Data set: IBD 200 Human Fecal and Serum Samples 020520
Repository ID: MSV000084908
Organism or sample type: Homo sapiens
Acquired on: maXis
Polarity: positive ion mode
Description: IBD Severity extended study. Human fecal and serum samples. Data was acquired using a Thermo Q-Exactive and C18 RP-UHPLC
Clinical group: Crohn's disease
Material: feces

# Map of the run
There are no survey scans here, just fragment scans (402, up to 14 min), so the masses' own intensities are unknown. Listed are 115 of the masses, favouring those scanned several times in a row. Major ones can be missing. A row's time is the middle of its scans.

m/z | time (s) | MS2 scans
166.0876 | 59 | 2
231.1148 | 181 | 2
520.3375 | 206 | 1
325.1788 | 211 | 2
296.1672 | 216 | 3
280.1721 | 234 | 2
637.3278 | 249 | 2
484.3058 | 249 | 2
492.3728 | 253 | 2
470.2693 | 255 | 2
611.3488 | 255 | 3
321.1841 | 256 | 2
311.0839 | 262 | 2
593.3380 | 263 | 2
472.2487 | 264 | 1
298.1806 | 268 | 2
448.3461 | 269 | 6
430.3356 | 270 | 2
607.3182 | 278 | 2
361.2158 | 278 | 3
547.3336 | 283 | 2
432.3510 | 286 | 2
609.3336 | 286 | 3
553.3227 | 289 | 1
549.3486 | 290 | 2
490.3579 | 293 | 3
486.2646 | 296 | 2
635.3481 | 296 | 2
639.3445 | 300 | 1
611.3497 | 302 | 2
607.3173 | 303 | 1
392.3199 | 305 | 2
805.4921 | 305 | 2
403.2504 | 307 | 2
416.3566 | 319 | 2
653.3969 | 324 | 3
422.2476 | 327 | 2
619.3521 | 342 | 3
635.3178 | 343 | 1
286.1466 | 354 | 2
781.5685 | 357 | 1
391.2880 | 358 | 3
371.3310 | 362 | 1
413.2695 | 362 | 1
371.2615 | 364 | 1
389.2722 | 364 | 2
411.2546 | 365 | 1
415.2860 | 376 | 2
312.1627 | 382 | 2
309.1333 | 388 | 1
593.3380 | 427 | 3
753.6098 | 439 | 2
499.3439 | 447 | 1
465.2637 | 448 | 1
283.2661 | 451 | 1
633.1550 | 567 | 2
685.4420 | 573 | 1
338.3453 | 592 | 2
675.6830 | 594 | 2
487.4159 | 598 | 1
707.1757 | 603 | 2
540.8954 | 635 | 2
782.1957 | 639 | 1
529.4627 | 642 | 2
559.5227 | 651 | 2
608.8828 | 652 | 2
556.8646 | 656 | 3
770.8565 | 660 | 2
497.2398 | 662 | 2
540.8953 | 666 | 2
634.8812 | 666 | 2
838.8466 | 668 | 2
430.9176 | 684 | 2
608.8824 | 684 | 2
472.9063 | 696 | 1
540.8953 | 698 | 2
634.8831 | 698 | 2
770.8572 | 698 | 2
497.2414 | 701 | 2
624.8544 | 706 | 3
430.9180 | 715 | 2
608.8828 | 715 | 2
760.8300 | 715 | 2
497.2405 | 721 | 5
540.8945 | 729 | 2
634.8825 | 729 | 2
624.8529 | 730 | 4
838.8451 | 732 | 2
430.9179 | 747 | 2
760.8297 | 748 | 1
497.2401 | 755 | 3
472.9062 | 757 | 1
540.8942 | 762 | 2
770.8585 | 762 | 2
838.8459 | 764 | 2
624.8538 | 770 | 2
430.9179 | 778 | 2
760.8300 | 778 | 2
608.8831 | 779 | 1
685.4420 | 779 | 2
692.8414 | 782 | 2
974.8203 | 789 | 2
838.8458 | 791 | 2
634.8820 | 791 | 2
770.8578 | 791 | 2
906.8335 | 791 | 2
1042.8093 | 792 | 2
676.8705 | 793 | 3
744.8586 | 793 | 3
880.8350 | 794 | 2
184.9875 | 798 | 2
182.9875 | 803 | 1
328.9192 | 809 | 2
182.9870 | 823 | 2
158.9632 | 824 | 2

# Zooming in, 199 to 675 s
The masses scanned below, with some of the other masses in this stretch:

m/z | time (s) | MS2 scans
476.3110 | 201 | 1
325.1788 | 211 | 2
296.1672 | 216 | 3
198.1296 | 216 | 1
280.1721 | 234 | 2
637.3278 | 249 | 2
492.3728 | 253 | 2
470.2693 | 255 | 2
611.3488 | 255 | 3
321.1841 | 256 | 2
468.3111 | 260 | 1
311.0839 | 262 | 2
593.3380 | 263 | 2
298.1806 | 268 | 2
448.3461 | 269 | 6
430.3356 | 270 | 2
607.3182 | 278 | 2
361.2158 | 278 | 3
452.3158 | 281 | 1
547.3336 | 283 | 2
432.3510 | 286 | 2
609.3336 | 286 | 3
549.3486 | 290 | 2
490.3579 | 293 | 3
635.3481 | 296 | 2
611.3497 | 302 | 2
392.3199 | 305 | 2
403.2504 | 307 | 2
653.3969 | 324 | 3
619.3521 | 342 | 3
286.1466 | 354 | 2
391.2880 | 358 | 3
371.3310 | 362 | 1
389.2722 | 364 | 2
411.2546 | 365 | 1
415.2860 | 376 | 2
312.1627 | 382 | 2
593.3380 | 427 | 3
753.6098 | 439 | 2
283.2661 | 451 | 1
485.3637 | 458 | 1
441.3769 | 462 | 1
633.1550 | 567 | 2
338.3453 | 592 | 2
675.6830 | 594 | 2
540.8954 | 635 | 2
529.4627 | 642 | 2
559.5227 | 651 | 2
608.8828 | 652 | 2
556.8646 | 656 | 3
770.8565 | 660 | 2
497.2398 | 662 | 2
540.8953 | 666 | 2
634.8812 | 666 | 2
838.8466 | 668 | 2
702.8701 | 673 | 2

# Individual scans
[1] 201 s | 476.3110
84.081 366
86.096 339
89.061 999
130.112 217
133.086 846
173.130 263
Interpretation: Ion formula probably C20H46NO11+.
Peaks:
- 89.061: C4H9O2+
- 133.086: C6H13O3+

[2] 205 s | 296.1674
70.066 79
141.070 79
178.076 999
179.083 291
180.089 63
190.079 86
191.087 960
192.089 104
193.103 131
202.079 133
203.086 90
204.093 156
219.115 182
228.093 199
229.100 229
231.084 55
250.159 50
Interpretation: Ion formula C19H22NO2+; adduct and structure open.
Peaks:
- 70.066: C4H8N+
- 141.070: C11H9+
- 191.087: C15H11+
- 193.103: C15H13+
- 203.086: C16H11+
- 219.115: C17H15+ (loss of C2H7NO2)
- 229.100: C18H13+
- 250.159: C18H20N+ (loss of CH2O2)

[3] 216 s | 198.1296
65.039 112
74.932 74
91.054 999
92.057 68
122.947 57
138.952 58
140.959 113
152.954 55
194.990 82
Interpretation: Ion formula C14H16N+; adduct and structure open. This scan alone may not settle the call.
Peaks:
- 65.039: C5H5+
- 91.054: C7H7+

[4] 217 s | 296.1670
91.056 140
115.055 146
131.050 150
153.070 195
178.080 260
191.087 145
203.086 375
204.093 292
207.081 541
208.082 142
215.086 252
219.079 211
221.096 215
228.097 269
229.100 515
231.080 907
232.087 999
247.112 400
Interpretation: Ion C19H22NO2+, likely [M+H]+ of C19H21NO2; structure open. Likely class: Dibenzocycloheptenes.
Peaks:
- 91.056: C7H7+
- 115.055: C9H7+
- 131.050: C9H7O+
- 153.070: C12H9+
- 191.087: C15H11+
- 203.086: C16H11+
- 207.081: C15H11O+ (loss of C4H11NO)
- 215.086: C17H11+
- 219.079: C16H11O+
- 221.096: C16H13O+ (loss of C3H9NO)
- 229.100: C18H13+
- 247.112: C18H15O+

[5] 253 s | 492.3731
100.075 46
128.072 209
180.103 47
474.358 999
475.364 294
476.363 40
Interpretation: Ion C29H50NO5+, likely [M+H]+ of C29H49NO5; structure open.
Peaks:
- 100.075: C5H10NO+
- 128.072: C6H10NO2+
- 180.103: C10H14NO2+
- 474.358: C29H48NO4+ (loss of H2O)

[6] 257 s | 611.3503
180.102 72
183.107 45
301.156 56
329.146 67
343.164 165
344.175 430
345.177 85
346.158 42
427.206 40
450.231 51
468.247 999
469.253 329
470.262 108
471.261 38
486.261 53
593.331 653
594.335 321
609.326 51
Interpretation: Ion C33H47N4O7+, likely [M+H]+ of C33H46N4O7; structure open. Likely class: Tetrapyrroles and derivatives.
Peaks:
- 180.102: C10H14NO2+
- 183.107: C4H15N4O4+
- 344.175: C22H22N3O+
- 450.231: C27H32NO5+
- 468.247: C26H34N3O5+
- 470.262: C26H36N3O5+
- 593.331: C33H45N4O6+ (loss of H2O)
Possible structures for C33H46N4O7 [M+H]+ (probability):
- CCC1C(C=C2NC(Cc3[nH]c(CC4NC(=O)C(C(C)O)=C4C)c(C)c3CCC(=O)O)=C(CCC(=O)O)C2C)NC(=O)C1C: 0.06
- CC=C1C(O)NC(Cc2[nH]c(C=c3[nH]c(=C(O)C4NC(=O)C(C)C4CC)c(C)c3CCC(=O)O)c(CCC(=O)O)c2C)C1C: 0.06
- none of these: 0.88

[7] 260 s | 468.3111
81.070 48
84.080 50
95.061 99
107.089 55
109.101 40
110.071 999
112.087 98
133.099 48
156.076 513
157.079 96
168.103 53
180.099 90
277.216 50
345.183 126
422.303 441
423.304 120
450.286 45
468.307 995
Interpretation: Ion formula C24H42N3O6+; adduct and structure open. This scan alone may not settle the call.
Peaks:
- 81.070: C6H9+
- 84.080: C5H10N+
- 95.061: C5H7N2+
- 109.101: C8H13+
- 110.071: C5H8N3+
- 112.087: C5H10N3+
- 133.099: C5H13N2O2+
- 156.076: C6H10N3O2+
- 168.103: C9H14NO2+
- 180.099: C5H14N3O4+
- 277.216: C18H29O2+
- 422.303: C23H40N3O4+ (loss of CH2O2)
- 468.307: precursor
Possible structures for C24H41N3O6 [M+H]+ (probability):
- O=C(O)CCCCCCCCCCCCCCCC(O)C(=O)NC(Cc1cnc[nH]1)C(=O)O (in silico): 0.08
- CCCCCCCCC1OOC(CCCCCCCC(=O)NC(Cc2cnc[nH]2)C(=O)O)O1 (in silico): 0.04
- none of these: 0.88

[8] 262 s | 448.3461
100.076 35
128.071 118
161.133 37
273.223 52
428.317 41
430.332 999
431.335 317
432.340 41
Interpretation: Ion formula C27H46NO4+; adduct and structure open. Likely class: Steroids and steroid derivatives.
Peaks:
- 128.071: C6H10NO2+
- 273.223: C19H29O+
- 430.332: C27H44NO3+ (loss of H2O)

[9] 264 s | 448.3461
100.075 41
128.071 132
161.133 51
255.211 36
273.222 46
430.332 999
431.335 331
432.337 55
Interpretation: Ion formula C27H46NO4+; adduct and structure open.
Peaks:
- 100.075: C5H10NO+
- 128.071: C6H10NO2+
- 161.133: C12H17+
- 273.222: C19H29O+
- 430.332: C27H44NO3+ (loss of H2O)

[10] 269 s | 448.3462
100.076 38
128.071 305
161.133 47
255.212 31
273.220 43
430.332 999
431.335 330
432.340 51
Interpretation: Ion formula C27H46NO4+; adduct and structure open. Likely class: Steroids and steroid derivatives.
Peaks:
- 128.071: C6H10NO2+
- 161.133: C12H17+
- 273.220: C19H29O+
- 430.332: C27H44NO3+ (loss of H2O)

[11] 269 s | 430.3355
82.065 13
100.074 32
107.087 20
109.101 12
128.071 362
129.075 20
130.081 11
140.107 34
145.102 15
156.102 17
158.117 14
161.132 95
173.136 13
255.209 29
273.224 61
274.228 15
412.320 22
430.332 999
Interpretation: Ion C27H44NO3+, likely [M+H]+ of C27H43NO3; structure open.
Peaks:
- 107.087: C8H11+
- 128.071: C6H10NO2+
- 140.107: C8H14NO+
- 145.102: C11H13+
- 156.102: C8H14NO2+
- 161.132: C12H17+
- 255.209: C19H27+
- 273.224: C19H29O+
- 412.320: C27H42NO2+ (loss of H2O)
- 430.332: precursor

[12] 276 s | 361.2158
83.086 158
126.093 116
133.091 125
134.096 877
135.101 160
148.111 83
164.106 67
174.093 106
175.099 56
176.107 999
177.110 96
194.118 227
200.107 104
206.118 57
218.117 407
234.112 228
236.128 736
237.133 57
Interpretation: Ion C20H29N2O4+, likely [M+H]+ of C20H28N2O4; structure open.
Peaks:
- 83.086: C6H11+
- 126.093: C7H12NO+
- 134.096: C9H12N+
- 148.111: C10H14N+
- 164.106: C10H14NO+
- 174.093: C11H12NO+
- 176.107: C11H14NO+
- 194.118: C11H16NO2+
- 200.107: C13H14NO+
- 206.118: C12H16NO2+
- 218.117: C13H16NO2+
- 234.112: C13H16NO3+
- 236.128: C13H18NO3+

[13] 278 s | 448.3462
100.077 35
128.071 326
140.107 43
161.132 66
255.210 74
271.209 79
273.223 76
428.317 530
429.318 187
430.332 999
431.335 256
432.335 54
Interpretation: Ion formula C27H46NO4+; adduct and structure open. Likely class: Steroids and steroid derivatives.
Peaks:
- 128.071: C6H10NO2+
- 140.107: C8H14NO+
- 161.132: C12H17+
- 255.210: C19H27+
- 271.209: C19H27O+
- 273.223: C19H29O+
- 430.332: C27H44NO3+ (loss of H2O)

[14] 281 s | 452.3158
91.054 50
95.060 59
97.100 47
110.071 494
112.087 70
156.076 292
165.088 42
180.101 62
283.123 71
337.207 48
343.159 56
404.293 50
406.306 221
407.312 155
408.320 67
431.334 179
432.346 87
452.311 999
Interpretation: Ion C24H42N3O5+, likely [M+H]+ of C24H41N3O5; structure open. This scan alone may not settle the call.
Peaks:
- 91.054: C7H7+
- 95.060: C5H7N2+
- 97.100: C7H13+
- 110.071: C5H8N3+
- 112.087: C5H10N3+
- 156.076: C6H10N3O2+
- 165.088: C5H13N2O4+
- 180.101: C10H14NO2+
- 404.293: C23H38N3O3+ (loss of CH4O2)
- 406.306: C23H40N3O3+ (loss of CH2O2)
- 408.320: C23H42N3O3+ (loss of CO2)
- 452.311: precursor
Possible structures for C24H41N3O5 [M+H]+ (probability):
- O=C(O)CCCCCCCCCCCCCCCCC(=O)NC(Cc1cnc[nH]1)C(=O)O (in silico): 0.09
- O=C(CCCCCCCC1OC1CCCCCCCCO)NC(Cc1cnc[nH]1)C(=O)O (in silico): 0.03
- none of these: 0.88

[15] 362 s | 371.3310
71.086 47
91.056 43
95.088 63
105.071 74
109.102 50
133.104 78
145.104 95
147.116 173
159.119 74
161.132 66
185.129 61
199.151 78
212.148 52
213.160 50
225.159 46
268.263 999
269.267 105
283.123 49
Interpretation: Ion formula probably C21H43N2O3+. This scan alone may not settle the call.
Peaks:
- 71.086: C5H11+
- 91.056: C7H7+
- 105.071: C8H9+
- 109.102: C8H13+
- 147.116: C11H15+
- 159.119: C12H15+
- 161.132: C12H17+
- 185.129: C9H17N2O2+
- 213.160: C11H21N2O2+
- 268.263: C17H34NO+

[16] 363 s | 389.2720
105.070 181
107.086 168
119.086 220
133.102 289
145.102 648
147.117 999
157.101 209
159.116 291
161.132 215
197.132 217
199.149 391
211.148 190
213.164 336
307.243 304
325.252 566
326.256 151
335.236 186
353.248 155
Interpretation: Tentatively 3,12-Diketocholanic acid, CC(CCC(=O)O)C1CCC2C3CCC4CC(=O)CCC4(C)C3CC(=O)C12C (C24H36O4, [M+H]+).
Peaks:
- 105.070: C8H9+
- 107.086: C8H11+
- 119.086: C9H11+
- 133.102: C10H13+
- 145.102: C11H13+
- 147.117: C11H15+
- 157.101: C12H13+
- 159.116: C12H15+
- 161.132: C12H17+
- 197.132: C15H17+
- 199.149: C15H19+
- 211.148: C16H19+
- 213.164: C16H21+
- 307.243: C23H31+
- 325.252: C23H33O+ (loss of CH2O2 + H2O)
- 335.236: C24H31O+ (loss of 3 H2O)
- 353.248: C24H33O2+ (loss of 2 H2O)
Possible structures for C24H36O4 [M+H]+ (probability):
- 3,12-Diketocholanic acid, CC(CCC(=O)O)C1CCC2C3CCC4CC(=O)CCC4(C)C3CC(=O)C12C: 0.69
- 7,12-Dioxo-5beta-cholan-24-oic acid, CC(CCC(=O)O)C1CCC2C3C(=O)CC4CCCCC4(C)C3CC(=O)C12C: 0.03
- none of these: 0.28

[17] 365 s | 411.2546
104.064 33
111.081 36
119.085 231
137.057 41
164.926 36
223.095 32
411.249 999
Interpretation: Comes out with scan 16, and the two masses fit one molecule, C24H36O4, as [M+H]+ there and [M+Na]+ here. The ion is then C24H36NaO4+.
Peaks:
- 111.081: C7H11O+
- 119.085: C9H11+
- 137.057: C6H10NaO2+
- 411.249: precursor
Possible structures for C24H36O4 [M+Na]+ (probability):
- 3,12-Diketocholanic acid, CC(CCC(=O)O)C1CCC2C3CCC4CC(=O)CCC4(C)C3CC(=O)C12C: 0.25
- none of these: 0.75

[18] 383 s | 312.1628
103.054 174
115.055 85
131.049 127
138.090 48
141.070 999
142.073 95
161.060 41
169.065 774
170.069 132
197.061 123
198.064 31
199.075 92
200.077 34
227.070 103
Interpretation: Ion formula probably C16H26NO3S+.
Peaks:
- 103.054: C8H7+
- 115.055: C9H7+
- 131.049: C9H7O+
- 138.090: C8H12NO+
- 141.070: C11H9+
- 161.060: C10H9O2+
- 169.065: C12H9O+

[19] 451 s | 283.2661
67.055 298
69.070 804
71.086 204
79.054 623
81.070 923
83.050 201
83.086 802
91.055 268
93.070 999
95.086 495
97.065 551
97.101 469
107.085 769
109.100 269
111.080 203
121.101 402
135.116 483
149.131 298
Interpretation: Ion formula probably C18H35O2+. This scan alone may not settle the call.
Peaks:
- 67.055: C5H7+
- 69.070: C5H9+
- 71.086: C5H11+
- 79.054: C6H7+
- 81.070: C6H9+
- 83.050: C5H7O+
- 83.086: C6H11+
- 91.055: C7H7+
- 93.070: C7H9+
- 95.086: C7H11+
- 97.065: C6H9O+
- 97.101: C7H13+
- 107.085: C8H11+
- 109.100: C8H13+
- 111.080: C7H11O+
- 121.101: C9H13+
- 135.116: C10H15+
- 149.131: C11H17+

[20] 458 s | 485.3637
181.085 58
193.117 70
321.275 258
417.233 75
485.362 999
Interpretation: Ion C29H50NaO4+, likely [M+Na]+ of C29H50O4; structure open. Likely class: Prenol lipids. This ion alone may not settle the call.
Peaks:
- 321.275: C19H38NaO2+
- 485.362: precursor

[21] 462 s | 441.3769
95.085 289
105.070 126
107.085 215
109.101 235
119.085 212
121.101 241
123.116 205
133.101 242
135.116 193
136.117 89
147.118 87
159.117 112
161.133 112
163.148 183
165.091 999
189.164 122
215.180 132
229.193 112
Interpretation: Ion formula C30H49O2+; adduct and structure open. This scan alone may not settle the call.
Peaks:
- 95.085: C7H11+
- 105.070: C8H9+
- 107.085: C8H11+
- 109.101: C8H13+
- 119.085: C9H11+
- 121.101: C9H13+
- 123.116: C9H15+
- 133.101: C10H13+
- 135.116: C10H15+
- 147.118: C11H15+
- 159.117: C12H15+
- 161.133: C12H17+
- 163.148: C12H19+
- 165.091: C10H13O2+
- 189.164: C14H21+
- 215.180: C16H23+
- 229.193: C17H25+
Possible structures for C30H48O2 [M+H]+ (probability):
- allobetulone, CC1(C)CCC23CCC4(C)C(CCC5C6(C)CCC(=O)C(C)(C)C6CCC54C)C2C1OC3: 0.06
- Betulinaldehyde, C=C(C)C1CCC2(C=O)CCC3(C)C(CCC4C5(C)CCC(O)C(C)(C)C5CCC43C)C12: 0.04
- CC1(C)CCC23CCC4(C)C(CCC5C6(C)C(=O)CCC(C)(C)C6CCC54C)C2C1OC3: 0.03
- C=C(C=O)C1CCC2(C)CCC3(C)C(CCC4C5(C)CCC(O)C(C)(C)C5CCC43C)C12: 0.03
- none of these: 0.84

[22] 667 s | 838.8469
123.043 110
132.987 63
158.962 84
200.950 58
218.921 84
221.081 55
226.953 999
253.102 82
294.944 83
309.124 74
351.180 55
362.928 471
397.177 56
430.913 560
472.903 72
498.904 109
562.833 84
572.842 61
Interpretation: Probably not a sample metabolite as such: salt cluster ion, C12H8O20F6Na11+.

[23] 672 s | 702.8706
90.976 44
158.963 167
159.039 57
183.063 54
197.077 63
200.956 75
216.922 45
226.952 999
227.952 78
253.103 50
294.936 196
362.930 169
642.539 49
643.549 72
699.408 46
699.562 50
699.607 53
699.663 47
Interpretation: Probably not a sample metabolite as such: salt cluster ion, C10O10F15Na6+.

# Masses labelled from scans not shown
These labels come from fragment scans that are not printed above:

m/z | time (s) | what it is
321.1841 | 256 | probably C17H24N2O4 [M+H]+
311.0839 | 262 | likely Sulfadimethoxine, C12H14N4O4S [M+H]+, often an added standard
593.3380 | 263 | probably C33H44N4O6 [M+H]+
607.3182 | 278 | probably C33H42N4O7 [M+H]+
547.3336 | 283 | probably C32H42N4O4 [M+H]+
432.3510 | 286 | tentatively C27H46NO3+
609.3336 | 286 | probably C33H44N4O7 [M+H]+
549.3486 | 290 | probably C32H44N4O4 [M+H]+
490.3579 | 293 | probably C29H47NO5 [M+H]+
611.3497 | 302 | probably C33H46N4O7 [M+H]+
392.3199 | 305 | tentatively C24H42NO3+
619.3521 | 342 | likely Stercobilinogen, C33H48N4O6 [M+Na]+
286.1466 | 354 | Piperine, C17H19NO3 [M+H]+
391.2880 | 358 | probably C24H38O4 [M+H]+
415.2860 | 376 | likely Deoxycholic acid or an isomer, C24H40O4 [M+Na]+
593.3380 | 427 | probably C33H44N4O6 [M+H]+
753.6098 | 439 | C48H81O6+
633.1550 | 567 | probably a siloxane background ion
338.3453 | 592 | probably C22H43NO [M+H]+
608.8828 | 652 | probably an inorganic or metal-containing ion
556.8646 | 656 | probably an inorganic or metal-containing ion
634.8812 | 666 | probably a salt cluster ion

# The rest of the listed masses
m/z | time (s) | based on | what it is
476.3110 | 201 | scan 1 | tentatively C20H46NO11+
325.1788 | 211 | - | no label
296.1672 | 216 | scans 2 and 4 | probably C19H21NO2 [M+H]+
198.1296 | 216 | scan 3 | probably C14H16N+
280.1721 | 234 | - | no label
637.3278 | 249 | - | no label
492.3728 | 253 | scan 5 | probably C29H49NO5 [M+H]+
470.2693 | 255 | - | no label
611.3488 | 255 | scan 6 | probably C33H46N4O7 [M+H]+
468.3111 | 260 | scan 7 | probably C24H42N3O6+
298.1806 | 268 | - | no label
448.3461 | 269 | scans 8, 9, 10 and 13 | C27H46NO4+
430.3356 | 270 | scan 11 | probably C27H43NO3 [M+H]+
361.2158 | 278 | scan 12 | probably C20H28N2O4 [M+H]+
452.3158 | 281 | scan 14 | probably C24H41N3O5 [M+H]+
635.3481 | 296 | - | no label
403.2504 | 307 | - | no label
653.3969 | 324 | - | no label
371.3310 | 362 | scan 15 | tentatively C21H43N2O3+
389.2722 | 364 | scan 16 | tentatively 3,12-Diketocholanic acid, C24H36O4 [M+H]+
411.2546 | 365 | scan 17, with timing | probably [M+Na]+ of the molecule that gives 389.2722 (tentatively 3,12-Diketocholanic acid)
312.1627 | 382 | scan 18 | tentatively C16H26NO3S+
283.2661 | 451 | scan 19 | tentatively C18H35O2+
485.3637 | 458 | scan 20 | probably C29H50O4 [M+Na]+
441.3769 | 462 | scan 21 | probably C30H49O2+
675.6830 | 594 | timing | probably [2M+H]+ of the molecule that gives 338.3453 (C22H43NO)
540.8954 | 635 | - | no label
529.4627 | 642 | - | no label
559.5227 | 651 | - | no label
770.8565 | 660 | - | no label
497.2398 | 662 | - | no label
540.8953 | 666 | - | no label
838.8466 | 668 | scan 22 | probably a salt cluster ion
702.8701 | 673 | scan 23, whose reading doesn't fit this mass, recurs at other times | no label (perhaps background, or a peak's tail)

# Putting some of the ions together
- At 364 s, 2 masses probably come from one molecule, tentatively 3,12-Diketocholanic acid (C24H36O4): 389.2722 [M+H]+ and 411.2546 [M+Na]+.
- At 592 s, 2 masses probably come from one molecule, C22H43NO: 338.3453 [M+H]+ and 675.6830 [2M+H]+.